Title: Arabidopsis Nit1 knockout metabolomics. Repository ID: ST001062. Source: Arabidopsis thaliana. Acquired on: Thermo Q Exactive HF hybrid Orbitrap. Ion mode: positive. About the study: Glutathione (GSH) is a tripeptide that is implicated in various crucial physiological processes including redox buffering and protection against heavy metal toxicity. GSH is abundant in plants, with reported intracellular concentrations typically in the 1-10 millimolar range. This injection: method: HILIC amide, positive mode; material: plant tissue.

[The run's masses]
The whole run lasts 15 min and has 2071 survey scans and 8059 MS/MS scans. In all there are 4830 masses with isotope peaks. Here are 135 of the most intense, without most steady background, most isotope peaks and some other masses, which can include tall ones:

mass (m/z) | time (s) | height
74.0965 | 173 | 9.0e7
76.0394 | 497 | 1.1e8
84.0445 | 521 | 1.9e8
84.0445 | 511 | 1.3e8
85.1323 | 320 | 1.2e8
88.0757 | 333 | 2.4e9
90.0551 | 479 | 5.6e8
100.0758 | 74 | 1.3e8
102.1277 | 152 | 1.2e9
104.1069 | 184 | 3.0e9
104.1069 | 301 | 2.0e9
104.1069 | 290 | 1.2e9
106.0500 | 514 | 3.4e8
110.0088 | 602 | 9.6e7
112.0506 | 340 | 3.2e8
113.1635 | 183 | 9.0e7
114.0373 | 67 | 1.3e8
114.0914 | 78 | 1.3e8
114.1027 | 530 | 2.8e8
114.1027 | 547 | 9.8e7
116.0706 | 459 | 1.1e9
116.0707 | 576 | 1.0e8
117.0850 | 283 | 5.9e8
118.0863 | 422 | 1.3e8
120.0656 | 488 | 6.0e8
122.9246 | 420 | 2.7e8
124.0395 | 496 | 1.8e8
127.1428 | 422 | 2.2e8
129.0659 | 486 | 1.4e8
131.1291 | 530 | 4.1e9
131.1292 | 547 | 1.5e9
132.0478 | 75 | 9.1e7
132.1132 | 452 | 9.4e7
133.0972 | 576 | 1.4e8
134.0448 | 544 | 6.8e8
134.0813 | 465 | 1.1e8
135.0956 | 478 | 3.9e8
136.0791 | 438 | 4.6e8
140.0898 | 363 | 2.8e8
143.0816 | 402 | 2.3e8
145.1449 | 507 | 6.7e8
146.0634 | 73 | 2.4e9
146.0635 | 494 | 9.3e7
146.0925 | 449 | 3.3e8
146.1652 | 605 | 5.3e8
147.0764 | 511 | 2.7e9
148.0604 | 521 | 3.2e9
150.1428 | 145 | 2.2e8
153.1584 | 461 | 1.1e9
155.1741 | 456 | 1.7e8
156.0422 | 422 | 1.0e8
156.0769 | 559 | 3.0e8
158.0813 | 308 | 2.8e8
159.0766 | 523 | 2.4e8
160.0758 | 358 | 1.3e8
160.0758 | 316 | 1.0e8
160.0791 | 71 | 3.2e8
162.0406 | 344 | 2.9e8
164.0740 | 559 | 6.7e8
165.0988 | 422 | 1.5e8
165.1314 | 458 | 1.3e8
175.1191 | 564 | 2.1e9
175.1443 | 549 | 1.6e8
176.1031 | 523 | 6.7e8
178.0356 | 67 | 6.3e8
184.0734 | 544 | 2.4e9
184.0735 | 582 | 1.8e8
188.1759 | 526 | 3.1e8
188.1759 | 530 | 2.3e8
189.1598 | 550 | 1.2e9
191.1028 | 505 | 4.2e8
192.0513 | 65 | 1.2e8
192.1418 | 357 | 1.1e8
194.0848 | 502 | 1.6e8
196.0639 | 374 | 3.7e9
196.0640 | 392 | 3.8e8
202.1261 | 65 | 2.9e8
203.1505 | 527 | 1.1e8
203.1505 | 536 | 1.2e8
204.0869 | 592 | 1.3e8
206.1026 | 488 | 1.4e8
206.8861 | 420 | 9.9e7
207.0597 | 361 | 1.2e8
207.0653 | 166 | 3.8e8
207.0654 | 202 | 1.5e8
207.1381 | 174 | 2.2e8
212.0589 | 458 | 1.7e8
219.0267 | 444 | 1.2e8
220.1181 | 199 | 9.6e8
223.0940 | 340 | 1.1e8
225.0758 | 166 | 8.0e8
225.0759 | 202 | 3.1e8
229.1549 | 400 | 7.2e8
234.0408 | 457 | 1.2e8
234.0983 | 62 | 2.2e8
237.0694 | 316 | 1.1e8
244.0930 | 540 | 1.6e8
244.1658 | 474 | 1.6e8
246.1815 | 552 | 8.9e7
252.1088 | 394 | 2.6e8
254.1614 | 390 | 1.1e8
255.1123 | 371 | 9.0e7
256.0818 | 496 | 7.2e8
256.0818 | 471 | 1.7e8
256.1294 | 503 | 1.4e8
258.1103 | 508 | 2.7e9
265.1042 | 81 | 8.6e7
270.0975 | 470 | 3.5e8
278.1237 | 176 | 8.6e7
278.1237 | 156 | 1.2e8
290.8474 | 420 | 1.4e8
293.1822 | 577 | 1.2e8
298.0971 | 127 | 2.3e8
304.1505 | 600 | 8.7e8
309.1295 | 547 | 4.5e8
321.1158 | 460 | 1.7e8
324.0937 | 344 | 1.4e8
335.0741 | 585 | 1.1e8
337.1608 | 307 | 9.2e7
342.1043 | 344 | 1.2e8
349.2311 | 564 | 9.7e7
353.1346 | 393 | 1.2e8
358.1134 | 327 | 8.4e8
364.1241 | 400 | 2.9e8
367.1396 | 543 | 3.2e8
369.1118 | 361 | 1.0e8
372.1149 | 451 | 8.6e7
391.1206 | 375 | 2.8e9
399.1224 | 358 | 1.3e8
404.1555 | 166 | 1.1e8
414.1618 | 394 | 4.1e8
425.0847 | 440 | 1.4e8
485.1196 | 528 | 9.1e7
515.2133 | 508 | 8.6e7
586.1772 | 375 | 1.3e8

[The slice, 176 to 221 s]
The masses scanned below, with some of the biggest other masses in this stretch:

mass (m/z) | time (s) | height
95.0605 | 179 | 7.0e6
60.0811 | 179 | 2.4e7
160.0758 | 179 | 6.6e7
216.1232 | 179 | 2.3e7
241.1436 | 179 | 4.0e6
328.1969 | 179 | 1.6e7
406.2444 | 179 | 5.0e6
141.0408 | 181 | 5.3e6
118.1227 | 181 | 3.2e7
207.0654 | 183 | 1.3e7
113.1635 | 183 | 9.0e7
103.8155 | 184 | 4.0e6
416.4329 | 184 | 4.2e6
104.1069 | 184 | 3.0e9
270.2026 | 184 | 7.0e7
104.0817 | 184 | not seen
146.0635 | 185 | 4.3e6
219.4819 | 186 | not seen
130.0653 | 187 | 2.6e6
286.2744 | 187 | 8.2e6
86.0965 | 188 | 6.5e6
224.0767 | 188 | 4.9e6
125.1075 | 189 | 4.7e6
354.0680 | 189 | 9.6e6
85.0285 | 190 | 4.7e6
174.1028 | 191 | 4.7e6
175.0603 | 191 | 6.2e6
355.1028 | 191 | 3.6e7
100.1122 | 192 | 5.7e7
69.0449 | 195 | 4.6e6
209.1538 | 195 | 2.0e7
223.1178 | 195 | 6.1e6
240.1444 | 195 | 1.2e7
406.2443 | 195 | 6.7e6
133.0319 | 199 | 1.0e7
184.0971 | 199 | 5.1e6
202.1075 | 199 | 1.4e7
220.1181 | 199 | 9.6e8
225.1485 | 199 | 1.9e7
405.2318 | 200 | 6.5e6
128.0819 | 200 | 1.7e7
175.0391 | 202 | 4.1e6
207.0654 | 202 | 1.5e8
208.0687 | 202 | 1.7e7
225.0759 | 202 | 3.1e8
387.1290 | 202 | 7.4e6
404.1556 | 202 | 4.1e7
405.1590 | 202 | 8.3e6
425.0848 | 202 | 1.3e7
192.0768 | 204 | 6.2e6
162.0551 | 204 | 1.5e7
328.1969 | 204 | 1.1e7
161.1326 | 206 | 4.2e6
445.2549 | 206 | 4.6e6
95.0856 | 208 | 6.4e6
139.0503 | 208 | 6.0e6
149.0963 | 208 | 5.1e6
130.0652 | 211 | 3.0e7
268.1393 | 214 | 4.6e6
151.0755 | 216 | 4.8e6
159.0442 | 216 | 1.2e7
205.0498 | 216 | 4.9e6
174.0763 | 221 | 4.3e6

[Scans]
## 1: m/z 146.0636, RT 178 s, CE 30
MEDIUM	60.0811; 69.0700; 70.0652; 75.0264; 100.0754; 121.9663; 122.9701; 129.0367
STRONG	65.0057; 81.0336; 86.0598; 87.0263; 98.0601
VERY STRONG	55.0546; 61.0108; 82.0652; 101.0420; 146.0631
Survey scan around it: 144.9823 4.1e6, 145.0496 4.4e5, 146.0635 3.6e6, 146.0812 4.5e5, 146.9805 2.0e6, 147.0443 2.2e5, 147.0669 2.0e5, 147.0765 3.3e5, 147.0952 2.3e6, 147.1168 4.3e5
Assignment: The ion is C6H12NOS+. Class: Sulfoxides.
Peak assignments:
  55.0546 C4H7+ loss of C2H5NOS
  60.0811 C3H10N+ loss of C3H2OS
  61.0108 C2H5S+ loss of C4H7NO
  65.0057 CH5OS+ loss of C5H7N
  69.0700 C5H9+ loss of CH3NOS
  70.0652 C4H8N+ loss of C2H4OS
  75.0264 C3H7S+ loss of C3H5NO
  81.0336 C5H5O+
  82.0652 C5H8N+ loss of CH4OS
  86.0598 C4H8NO+ loss of C2H4S
  87.0263 C4H7S+ loss of C2H5NO
  98.0601 C5H8NO+ loss of CH4S
  100.0754 C5H10NO+ loss of CH2S
  101.0420 C5H9S+ loss of CH3NO
  129.0367 C6H9OS+ loss of NH3
  146.0631 precursor

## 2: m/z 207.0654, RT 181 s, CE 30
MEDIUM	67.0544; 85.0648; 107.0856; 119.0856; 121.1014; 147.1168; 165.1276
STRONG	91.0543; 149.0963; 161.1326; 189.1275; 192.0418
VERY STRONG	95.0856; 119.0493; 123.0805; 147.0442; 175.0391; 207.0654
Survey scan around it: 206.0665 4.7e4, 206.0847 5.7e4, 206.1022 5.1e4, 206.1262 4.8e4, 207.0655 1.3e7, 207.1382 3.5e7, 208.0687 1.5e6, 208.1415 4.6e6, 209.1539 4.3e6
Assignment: The ion is C11H11O4+. Class: Cinnamic acids and derivatives. May be an in-source fragment.
Peak assignments:
  67.0544 C5H7+ loss of C6H4O4
  91.0543 C7H7+ loss of C4H4O4
  107.0856 C8H11+ loss of C3O4
  119.0493 C8H7O+ loss of C3H4O3
  119.0856 C9H11+ loss of C2O4
  123.0805 C8H11O+ loss of C3O3
  147.0442 C9H7O2+ loss of C2H4O2
  175.0391 C10H7O3+ loss of CH4O
  192.0418 C10H8O4+•
  207.0654 precursor

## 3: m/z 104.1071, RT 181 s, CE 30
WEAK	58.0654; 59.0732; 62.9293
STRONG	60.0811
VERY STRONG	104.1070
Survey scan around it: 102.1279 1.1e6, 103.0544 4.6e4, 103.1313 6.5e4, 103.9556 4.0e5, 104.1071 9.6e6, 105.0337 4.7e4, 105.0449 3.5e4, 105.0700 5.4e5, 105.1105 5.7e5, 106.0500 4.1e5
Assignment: C5H14NO, seen as [M]+; assigned to Choline, C[N+](C)(C)CCO. Class: Organonitrogen compounds.
Structure candidates for C5H14NO [M]+, most likely first:
  Choline, C[N+](C)(C)CCO: 0.93
  something else: 0.07
Peak assignments:
  58.0654 C3H8N+ dimethyliminium
  60.0811 C3H10N+ protonated trimethylamine
  104.1070 precursor

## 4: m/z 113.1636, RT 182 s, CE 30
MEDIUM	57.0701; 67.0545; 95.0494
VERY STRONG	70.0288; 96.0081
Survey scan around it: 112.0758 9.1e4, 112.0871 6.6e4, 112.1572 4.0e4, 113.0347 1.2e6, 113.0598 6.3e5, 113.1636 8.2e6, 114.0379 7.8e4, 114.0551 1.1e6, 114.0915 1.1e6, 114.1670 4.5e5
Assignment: No formula scored well. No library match.

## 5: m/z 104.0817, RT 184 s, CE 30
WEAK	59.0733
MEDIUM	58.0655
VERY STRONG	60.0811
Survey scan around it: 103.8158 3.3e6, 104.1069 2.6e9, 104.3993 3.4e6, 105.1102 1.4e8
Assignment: C3H10N3O+; most likely C3H9N3O as [M+H]+. No structure assigned.

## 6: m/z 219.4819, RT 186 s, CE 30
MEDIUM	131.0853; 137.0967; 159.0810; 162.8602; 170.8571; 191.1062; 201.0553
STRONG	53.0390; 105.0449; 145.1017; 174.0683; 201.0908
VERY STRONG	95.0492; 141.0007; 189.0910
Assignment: No formula scored well. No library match.

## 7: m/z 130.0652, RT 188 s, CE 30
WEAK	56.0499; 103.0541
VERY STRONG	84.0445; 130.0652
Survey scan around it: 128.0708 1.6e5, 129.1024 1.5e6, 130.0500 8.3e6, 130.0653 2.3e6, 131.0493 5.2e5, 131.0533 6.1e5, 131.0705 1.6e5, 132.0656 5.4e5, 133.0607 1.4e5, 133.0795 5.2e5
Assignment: The ion is C9H8N+. May be an in-source fragment. The spectrum may be mixed.

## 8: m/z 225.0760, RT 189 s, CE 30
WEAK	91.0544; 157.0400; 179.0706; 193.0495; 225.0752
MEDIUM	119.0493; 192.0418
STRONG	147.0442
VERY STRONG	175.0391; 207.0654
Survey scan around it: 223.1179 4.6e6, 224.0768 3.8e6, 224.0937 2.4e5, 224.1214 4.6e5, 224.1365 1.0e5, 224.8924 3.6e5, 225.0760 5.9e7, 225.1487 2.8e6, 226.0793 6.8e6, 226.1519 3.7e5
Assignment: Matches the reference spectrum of Sinapic acid. Formula C11H12O5, ion [M+H]+, structure COc1cc(C=CC(=O)O)cc(OC)c1O. (Phenylpropanoids and polyketides / Cinnamic acids and derivatives).
Peak assignments:
  91.0544 C7H7+ benzyl/tropylium
  119.0493 C8H7O+ loss of C3H6O4
  147.0442 C9H7O2+ coumaroyl acylium
  175.0391 C10H7O3+
  179.0706 C10H11O3+ loss of CH2O2
  192.0418 C10H8O4+•
  207.0654 C11H11O4+ loss of H2O
  225.0752 precursor

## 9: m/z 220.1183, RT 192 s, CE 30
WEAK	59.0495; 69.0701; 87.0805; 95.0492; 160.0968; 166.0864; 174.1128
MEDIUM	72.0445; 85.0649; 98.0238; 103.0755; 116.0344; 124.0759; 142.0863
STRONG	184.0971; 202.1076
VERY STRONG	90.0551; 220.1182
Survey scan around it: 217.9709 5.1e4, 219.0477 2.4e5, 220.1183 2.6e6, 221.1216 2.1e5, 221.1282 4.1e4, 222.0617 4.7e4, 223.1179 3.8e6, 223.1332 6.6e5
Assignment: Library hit: pantothenic acid; C9H17NO5; [M+H]+; CC(C)(CO)C(O)C(=O)NCCC(=O)O. Belongs to Organic oxygen compounds > Organooxygen compounds.
Peak assignments:
  59.0495 C3H7O+ loss of C6H11NO4
  69.0701 C5H9+ loss of C4H9NO5
  72.0445 C3H6NO+ loss of C6H12O4
  85.0649 C5H9O+ loss of C4H9NO4
  87.0805 C5H11O+ loss of C4H7NO4
  90.0551 C3H8NO2+ loss of C6H10O3
  95.0492 C6H7O+
  98.0238 C4H4NO2+
  103.0755 C5H11O2+ (piece *C(O)C(C)(C)CO)
  116.0344 C4H6NO3+ (piece *C(=O)NCCC(=O)O)
  124.0759 C7H10NO+
  142.0863 C7H12NO2+ loss of C2H6O3
  160.0968 C7H14NO3+ (piece *CNC(=O)C(O)C(C)(C)CO)
  166.0864 C9H12NO2+ loss of 3 H2O
  174.1128 C8H16NO3+ loss of CH2O2
  184.0971 C9H14NO3+ loss of 2 H2O
  202.1076 C9H16NO4+ loss of H2O
  220.1182 precursor

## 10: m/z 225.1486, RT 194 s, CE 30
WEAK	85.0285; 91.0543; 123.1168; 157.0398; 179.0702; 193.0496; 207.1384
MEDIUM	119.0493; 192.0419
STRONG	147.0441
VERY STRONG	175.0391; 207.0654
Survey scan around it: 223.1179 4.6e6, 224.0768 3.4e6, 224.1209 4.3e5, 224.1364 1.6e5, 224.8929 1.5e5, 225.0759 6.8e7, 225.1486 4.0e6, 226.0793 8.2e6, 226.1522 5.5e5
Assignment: The ion is C13H21O3+. This scan alone may not settle the call. Much of the strong signal is not assigned to this ion. The spectrum may be mixed.

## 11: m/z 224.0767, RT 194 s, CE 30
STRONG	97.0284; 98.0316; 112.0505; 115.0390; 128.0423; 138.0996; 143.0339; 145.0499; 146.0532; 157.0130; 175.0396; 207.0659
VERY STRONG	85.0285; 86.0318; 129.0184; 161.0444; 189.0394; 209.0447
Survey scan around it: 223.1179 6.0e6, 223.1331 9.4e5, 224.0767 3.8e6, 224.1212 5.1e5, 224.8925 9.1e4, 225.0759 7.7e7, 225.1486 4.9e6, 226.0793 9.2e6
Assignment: Losses from the precursor: H2O + NH3 to 189.0394. Fragments with one fitting formula: 161.0444 C6H9O5+, 145.0499 C6H9O4+, 115.0390 C5H7O3+, 112.0505 C4H6N3O+, 85.0285 C4H5O2+. No formula scored well. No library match.

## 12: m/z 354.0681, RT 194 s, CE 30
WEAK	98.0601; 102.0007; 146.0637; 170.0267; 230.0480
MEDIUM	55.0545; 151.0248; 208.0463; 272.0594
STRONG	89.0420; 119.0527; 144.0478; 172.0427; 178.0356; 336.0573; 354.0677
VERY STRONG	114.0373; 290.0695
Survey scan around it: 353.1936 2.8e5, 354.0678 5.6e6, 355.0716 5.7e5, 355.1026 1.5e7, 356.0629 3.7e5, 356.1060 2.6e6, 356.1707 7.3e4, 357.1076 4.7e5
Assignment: Losses from the precursor: H2O to 336.0573, C6H8O6 to 178.0356. Formula candidates: C12H20NO7S2+ 0.52. Under C12H20NO7S2+: peaks explained: 336.0573 C12H18NO6S2+, 290.0695 C11H16NO6S+, 272.0594 C11H14NO5S+, 172.0427 C7H10NO2S+, 144.0478 C6H10NOS+, 119.0527 C5H11OS+, 114.0373 C5H8NS+, 89.0420 C4H9S+, 55.0545 C4H7+. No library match.

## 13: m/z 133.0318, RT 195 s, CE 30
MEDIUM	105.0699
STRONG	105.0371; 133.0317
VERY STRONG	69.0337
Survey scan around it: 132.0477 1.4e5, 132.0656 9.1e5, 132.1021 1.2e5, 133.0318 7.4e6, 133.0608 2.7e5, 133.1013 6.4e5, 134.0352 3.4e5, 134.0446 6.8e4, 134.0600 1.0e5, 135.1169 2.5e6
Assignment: Tentative composition C5H9O2S+.
Structure candidates for C5H8O2S [M+H]+, most likely first:
  methylsulfanyl 2-methylprop-2-enoate, C=C(C)C(=O)OSC: 0.37
  something else: 0.63
Peak assignments:
  69.0337 C4H5O+ loss of CH4OS
  105.0371 C4H9OS+ loss of CO
  133.0317 precursor

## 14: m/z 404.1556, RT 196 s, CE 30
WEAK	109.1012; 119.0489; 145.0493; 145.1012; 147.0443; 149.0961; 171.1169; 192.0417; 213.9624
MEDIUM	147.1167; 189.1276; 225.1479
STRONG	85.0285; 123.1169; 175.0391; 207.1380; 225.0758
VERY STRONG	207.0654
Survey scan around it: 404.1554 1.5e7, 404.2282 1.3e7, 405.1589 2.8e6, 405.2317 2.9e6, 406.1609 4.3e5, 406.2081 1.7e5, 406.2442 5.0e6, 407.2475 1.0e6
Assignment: [M+NH4]+ of C17H22O10; a weak lead is Sinapic acid O-glucoside, COc1cc(C=CC(=O)O)cc(OC)c1OC1OC(CO)C(O)C(O)C1O or something close to it.
Structure candidates for C17H22O10 [M+NH4]+, most likely first:
  Sinapic acid O-glucoside, COc1cc(C=CC(=O)O)cc(OC)c1OC1OC(CO)C(O)C(O)C1O: 0.25
  Sinapoylhexoside, COc1cc(C=CC(=O)OC2OC(CO)C(O)C(O)C2O)cc(OC)c1O: 0.24
  something else: 0.51
Peak assignments:
  85.0285 C4H5O2+
  123.1169 C9H15+
  147.1167 C11H15+
  175.0391 C10H7O3+
  189.1276 C13H17O+
  207.0654 C11H11O4+ loss of C6H15NO6
  207.1380 C13H19O2+ loss of C4H7NO8
  225.0758 C11H13O5+ loss of C6H13NO5
  225.1479 C13H21O3+ loss of C4H5NO7

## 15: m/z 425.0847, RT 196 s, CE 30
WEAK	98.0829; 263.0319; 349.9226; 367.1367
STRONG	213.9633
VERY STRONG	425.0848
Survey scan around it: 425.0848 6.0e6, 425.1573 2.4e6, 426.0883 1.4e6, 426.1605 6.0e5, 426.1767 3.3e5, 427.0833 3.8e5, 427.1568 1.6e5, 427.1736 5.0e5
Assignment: Elutes with scan 14, and together they fit one molecule, C17H22O10, as [M+NH4]+ there and [M+K]+ here. That would make the ion C17H22KO10+.

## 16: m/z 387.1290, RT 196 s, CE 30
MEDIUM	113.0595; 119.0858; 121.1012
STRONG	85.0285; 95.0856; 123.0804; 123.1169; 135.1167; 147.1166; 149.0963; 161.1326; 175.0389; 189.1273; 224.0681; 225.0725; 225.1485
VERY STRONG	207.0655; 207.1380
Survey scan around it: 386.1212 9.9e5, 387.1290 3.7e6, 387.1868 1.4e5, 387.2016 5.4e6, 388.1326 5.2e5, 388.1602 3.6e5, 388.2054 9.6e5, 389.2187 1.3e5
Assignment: Appears at about the same time as scan 14, and together they fit one molecule, C17H22O10, as [M+NH4]+ there and [M+H]+ here. Without that clue: [M+H]+ of C17H22O10; a weak lead is Sinapoylhexoside, COc1cc(C=CC(=O)OC2OC(CO)C(O)C(O)C2O)cc(OC)c1O or something close to it. The spectrum may be mixed.
Peak assignments:
  85.0285 C4H5O2+
  95.0856 C7H11+
  113.0595 C6H9O2+
  119.0858 C9H11+
  121.1012 C9H13+
  123.0804 C8H11O+
  123.1169 C9H15+
  135.1167 C10H15+
  147.1166 C11H15+
  149.0963 C10H13O+
  161.1326 C12H17+
  175.0389 C10H7O3+
  189.1273 C13H17O+ loss of C4H6O9
  207.0655 C11H11O4+ loss of C6H12O6
  207.1380 C13H19O2+ loss of C4H4O8
  224.0681 C11H12O5+•
  225.1485 C13H21O3+ loss of C4H2O7

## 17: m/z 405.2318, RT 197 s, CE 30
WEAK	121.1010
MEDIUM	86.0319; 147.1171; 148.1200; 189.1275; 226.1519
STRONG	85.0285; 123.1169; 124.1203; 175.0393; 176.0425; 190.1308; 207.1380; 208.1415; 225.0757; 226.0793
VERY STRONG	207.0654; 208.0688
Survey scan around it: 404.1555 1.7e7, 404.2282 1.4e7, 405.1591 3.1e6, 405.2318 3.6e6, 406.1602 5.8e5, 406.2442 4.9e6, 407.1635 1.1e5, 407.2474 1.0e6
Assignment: The ion is C19H34NO8+. The selected precursor is its M+1 isotope peak.

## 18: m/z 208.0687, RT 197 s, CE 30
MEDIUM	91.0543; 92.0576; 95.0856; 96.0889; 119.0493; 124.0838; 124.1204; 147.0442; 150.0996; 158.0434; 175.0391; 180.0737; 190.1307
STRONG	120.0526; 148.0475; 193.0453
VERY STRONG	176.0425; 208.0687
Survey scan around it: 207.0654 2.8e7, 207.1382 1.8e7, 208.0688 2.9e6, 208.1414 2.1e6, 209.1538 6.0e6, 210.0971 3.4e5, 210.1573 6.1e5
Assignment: The ion is C11H11O4+. The selected precursor is its M+1 isotope peak.

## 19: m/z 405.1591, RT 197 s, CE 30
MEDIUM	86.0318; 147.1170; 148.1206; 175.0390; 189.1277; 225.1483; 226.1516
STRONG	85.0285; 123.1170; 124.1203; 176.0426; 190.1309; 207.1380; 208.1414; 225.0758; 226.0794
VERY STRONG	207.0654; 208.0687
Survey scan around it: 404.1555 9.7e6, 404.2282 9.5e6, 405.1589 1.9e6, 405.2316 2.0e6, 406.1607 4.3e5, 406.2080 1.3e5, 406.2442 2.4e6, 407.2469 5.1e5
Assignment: The ion is C17H26NO10+. The selected precursor is its M+1 isotope peak. The spectrum may be mixed.

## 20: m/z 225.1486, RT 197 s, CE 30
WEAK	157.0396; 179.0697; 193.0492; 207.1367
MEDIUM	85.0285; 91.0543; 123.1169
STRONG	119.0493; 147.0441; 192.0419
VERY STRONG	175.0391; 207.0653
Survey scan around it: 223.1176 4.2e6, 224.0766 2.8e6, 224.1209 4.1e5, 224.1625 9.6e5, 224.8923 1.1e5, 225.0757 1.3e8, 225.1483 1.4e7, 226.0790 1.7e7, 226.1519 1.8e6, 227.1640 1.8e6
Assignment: The ion is C13H21O3+. This scan alone may not settle the call. Much of the strong signal is not assigned to this ion. The spectrum may be mixed.

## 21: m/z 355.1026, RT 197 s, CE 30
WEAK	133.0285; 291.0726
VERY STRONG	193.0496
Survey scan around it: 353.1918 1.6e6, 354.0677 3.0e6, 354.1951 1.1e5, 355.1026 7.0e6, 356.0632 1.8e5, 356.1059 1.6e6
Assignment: [M+H]+ of C16H18O9; probably Scopolin, COc1cc2ccc(=O)oc2cc1OC1OC(CO)C(O)C(O)C1O or a near isomer.
Structure candidates for C16H18O9 [M+H]+, most likely first:
  Scopolin, COc1cc2ccc(=O)oc2cc1OC1OC(CO)C(O)C(O)C1O: 0.30
  Magnolioside, COc1cc2oc(=O)ccc2cc1OC1OC(CO)C(O)C(O)C1O: 0.03
  something else: 0.67
Peak assignments:
  193.0496 C10H9O4+ loss of C6H10O5

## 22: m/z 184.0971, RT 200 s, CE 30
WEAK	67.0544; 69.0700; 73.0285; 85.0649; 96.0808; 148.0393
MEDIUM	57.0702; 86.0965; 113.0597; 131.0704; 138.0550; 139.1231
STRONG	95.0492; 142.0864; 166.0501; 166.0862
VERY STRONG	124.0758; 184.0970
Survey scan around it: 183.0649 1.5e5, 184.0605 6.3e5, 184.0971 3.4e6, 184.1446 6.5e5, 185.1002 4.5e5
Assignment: Comes out with scan 9, and together they fit one molecule, C9H17NO5, as [M+H]+ there and [M+H-2H2O]+ here. That would make the ion C9H14NO3+.
Peak assignments:
  57.0702 C4H9+ loss of C5H5NO3
  67.0544 C5H7+ loss of C4H7NO3
  69.0700 C5H9+ loss of C4H5NO3
  85.0649 C5H9O+ loss of C4H5NO2
  86.0965 C5H12N+ loss of C4H2O3
  95.0492 C6H7O+ loss of C3H7NO2
  113.0597 C6H9O2+ loss of C3H5NO
  124.0758 C7H10NO+ loss of C2H4O2
  131.0704 C6H11O3+ loss of C3H3N
  138.0550 C7H8NO2+ loss of C2H6O
  142.0864 C7H12NO2+ loss of C2H2O
  166.0862 C9H12NO2+ loss of H2O
  184.0970 precursor

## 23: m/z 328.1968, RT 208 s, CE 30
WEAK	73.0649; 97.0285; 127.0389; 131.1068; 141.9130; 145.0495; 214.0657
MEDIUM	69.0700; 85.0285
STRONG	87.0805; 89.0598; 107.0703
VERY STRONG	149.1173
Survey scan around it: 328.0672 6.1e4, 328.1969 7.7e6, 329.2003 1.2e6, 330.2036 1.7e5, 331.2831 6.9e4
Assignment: C13H30NO8+; most likely C13H26O8 as [M+NH4]+. No structure assigned. Class: Organooxygen compounds.
Structure candidates for C13H26O8 [M+NH4]+, most likely first:
  CCCOCCOCCOC1OC(CO)C(O)C(O)C1O (in silico): 0.11
  something else: 0.89
Peak assignments:
  69.0700 C5H9+
  85.0285 C4H5O2+
  87.0805 C5H11O+
  89.0598 C4H9O2+
  107.0703 C4H11O3+
  149.1173 C7H17O3+ loss of C6H13NO5

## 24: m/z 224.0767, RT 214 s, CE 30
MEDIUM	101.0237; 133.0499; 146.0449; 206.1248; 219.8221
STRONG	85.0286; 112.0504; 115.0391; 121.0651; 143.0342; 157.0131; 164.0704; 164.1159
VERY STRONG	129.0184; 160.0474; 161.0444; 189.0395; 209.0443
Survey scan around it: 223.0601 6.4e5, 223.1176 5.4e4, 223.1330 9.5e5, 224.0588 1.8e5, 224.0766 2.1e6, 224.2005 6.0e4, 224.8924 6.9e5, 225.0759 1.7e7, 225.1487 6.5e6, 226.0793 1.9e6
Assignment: Losses from the precursor: H2O + NH3 to 189.0395. Fragments with one fitting formula: 161.0444 C6H9O5+, 146.0449 C5H8NO4+, 133.0499 C5H9O4+, 115.0391 C5H7O3+, 112.0504 C4H6N3O+, 101.0237 C4H5O3+, 85.0286 C4H5O2+. No formula scored well. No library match.

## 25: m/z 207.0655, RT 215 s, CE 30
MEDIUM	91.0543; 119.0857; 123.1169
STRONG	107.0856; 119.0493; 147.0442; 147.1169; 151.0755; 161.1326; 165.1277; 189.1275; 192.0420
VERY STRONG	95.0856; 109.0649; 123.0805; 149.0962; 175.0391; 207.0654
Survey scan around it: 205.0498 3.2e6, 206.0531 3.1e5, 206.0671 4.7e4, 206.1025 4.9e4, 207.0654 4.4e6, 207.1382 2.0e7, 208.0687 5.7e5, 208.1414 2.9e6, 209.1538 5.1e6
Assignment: This mass peaks at the same time as that of scan 8, and together they fit one molecule, C11H12O5, as [M+H]+ there and [M+H-H2O]+ here. [M+H-H2O]+ of C11H12O5; best candidate, uncertain: Sinapic acid, COc1cc(C=CC(=O)O)cc(OC)c1O. The spectrum may be mixed.
Structure candidates for C11H12O5 [M+H-H2O]+, most likely first:
  Sinapic acid, COc1cc(C=CC(=O)O)cc(OC)c1O: 0.56
  3-(4-hydroxy-2,5-dimethoxyphenyl)prop-2-enoic acid, COc1cc(C=CC(=O)O)c(OC)cc1O: 0.04
  something else: 0.40
Peak assignments:
  91.0543 C7H7+ loss of C4H4O4
  107.0856 C8H11+ loss of C3O4
  109.0649 C7H9O+ loss of C4H2O3
  119.0493 C8H7O+ loss of C3H4O3
  119.0857 C9H11+ loss of C2O4
  123.0805 C8H11O+ loss of C3O3
  147.0442 C9H7O2+ loss of C2H4O2
  151.0755 C9H11O2+ loss of C2O2
  175.0391 C10H7O3+ loss of CH4O
  192.0420 C10H8O4+•
  207.0654 precursor

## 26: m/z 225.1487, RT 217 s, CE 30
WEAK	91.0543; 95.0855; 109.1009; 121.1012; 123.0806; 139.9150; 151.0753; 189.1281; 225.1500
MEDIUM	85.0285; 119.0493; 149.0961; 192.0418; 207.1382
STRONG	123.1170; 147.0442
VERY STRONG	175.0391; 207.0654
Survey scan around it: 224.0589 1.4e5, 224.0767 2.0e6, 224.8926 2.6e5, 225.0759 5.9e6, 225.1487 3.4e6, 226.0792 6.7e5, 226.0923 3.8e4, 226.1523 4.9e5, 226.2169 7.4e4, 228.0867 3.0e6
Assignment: C13H21O3+; most likely C13H20O3 as [M+H]+. No structure assigned. Much of the strong signal is not assigned to this ion. The spectrum may be mixed.

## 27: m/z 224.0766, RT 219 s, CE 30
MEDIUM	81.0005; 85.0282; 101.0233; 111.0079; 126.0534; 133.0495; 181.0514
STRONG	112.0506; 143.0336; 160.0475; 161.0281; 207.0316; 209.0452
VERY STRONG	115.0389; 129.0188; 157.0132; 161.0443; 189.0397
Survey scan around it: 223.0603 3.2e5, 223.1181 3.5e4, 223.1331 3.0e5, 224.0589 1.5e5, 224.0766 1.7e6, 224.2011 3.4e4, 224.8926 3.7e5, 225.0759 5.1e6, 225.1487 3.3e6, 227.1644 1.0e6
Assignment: Losses from the precursor: H2O + NH3 to 189.0397. Fragments with one fitting formula: 161.0443 C6H9O5+, 133.0495 C5H9O4+, 115.0389 C5H7O3+, 112.0506 C4H6N3O+, 101.0233 C4H5O3+, 85.0282 C4H5O2+. No formula scored well. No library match.

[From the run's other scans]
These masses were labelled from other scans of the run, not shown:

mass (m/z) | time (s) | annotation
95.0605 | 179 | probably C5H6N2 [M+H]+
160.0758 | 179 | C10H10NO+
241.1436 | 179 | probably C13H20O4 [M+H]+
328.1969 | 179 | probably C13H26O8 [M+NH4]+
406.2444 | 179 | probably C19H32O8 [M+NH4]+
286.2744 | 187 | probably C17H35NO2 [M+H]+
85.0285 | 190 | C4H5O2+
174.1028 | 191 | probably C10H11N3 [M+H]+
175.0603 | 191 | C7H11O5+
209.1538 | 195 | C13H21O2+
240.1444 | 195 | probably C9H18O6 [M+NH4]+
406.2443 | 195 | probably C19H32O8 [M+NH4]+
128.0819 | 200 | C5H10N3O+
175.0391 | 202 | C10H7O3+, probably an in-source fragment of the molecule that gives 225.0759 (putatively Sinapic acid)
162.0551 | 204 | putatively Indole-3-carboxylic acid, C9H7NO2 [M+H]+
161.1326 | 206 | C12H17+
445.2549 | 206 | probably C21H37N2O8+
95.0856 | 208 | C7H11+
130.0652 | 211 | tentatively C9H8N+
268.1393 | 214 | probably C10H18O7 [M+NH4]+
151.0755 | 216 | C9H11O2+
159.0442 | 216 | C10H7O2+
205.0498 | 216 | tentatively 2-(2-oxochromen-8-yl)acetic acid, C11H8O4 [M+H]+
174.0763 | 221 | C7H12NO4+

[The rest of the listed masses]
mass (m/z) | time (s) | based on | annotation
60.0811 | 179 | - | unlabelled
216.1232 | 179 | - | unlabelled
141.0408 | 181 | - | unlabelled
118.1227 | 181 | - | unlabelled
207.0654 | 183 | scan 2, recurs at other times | C11H11O4+ (perhaps background, or a peak's tail)
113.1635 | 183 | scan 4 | unlabelled
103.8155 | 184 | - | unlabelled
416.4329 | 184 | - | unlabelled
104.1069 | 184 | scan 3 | Choline, C5H14NO [M]+
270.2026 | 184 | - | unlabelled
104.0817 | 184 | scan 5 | probably C3H9N3O [M+H]+ (not in the survey scan, so doubtful)
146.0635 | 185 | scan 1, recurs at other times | C6H12NOS+ (perhaps background, or a peak's tail)
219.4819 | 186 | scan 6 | unlabelled
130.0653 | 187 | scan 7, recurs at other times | probably C9H8N+ (the spectrum may be mixed) (perhaps background, or a peak's tail)
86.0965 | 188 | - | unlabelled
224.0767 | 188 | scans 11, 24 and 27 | unlabelled
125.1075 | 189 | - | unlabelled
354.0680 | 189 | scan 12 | unlabelled
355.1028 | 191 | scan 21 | likely Scopolin or an isomer, C16H18O9 [M+H]+
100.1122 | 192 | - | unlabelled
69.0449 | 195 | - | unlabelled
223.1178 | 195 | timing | probably [M+H]+ of the molecule that gives 240.1444 (C9H18O6)
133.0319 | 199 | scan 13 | tentatively C5H9O2S+
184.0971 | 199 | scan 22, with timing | probably [M+H-2H2O]+ of the molecule that gives 220.1181 (putatively pantothenic acid)
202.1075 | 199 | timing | probably [M+H-H2O]+ of the molecule that gives 220.1181 (putatively pantothenic acid)
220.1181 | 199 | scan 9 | putatively pantothenic acid, C9H17NO5 [M+H]+
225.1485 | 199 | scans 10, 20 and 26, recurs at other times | probably C13H20O3 [M+H]+ (the spectrum may be mixed) (perhaps background, or a peak's tail)
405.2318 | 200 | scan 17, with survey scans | probably an isotope peak of 404.2282
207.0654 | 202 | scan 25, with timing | probably [M+H-H2O]+ of the molecule that gives 225.0759 (putatively Sinapic acid)
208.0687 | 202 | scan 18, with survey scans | probably an isotope peak of 207.0654
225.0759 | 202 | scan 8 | putatively Sinapic acid, C11H12O5 [M+H]+
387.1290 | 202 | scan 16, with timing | tentatively Sinapoylhexoside or an isomer, C17H22O10 [M+H]+ (the spectrum may be mixed), though it may just be [M+H]+ of the molecule that gives 404.1556 (tentatively Sinapic acid O-glucoside or an isomer)
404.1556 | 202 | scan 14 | tentatively Sinapic acid O-glucoside or an isomer, C17H22O10 [M+NH4]+
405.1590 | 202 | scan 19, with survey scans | probably an isotope peak of 404.1556
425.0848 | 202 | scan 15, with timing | probably [M+K]+ of the molecule that gives 404.1556 (tentatively Sinapic acid O-glucoside or an isomer)
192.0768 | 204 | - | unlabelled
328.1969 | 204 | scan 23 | probably C13H26O8 [M+NH4]+
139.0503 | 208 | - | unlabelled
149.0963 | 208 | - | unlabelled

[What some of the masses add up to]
- At 195 s, 2 masses probably come from one molecule, C9H18O6: 240.1444 [M+NH4]+ and 223.1178 [M+H]+.
- At 199 s, 3 masses probably come from one molecule, putatively pantothenic acid (C9H17NO5): 220.1181 [M+H]+, 202.1075 [M+H-H2O]+ and 184.0971 [M+H-2H2O]+.
- At 202 s, 3 masses probably come from one molecule, putatively Sinapic acid (C11H12O5): 225.0759 [M+H]+, 207.0654 [M+H-H2O]+ and 175.0391 fragment.
- At 202 s, 2 masses probably come from one molecule, tentatively Sinapic acid O-glucoside or an isomer (C17H22O10): 404.1556 [M+NH4]+ and 425.0848 [M+K]+.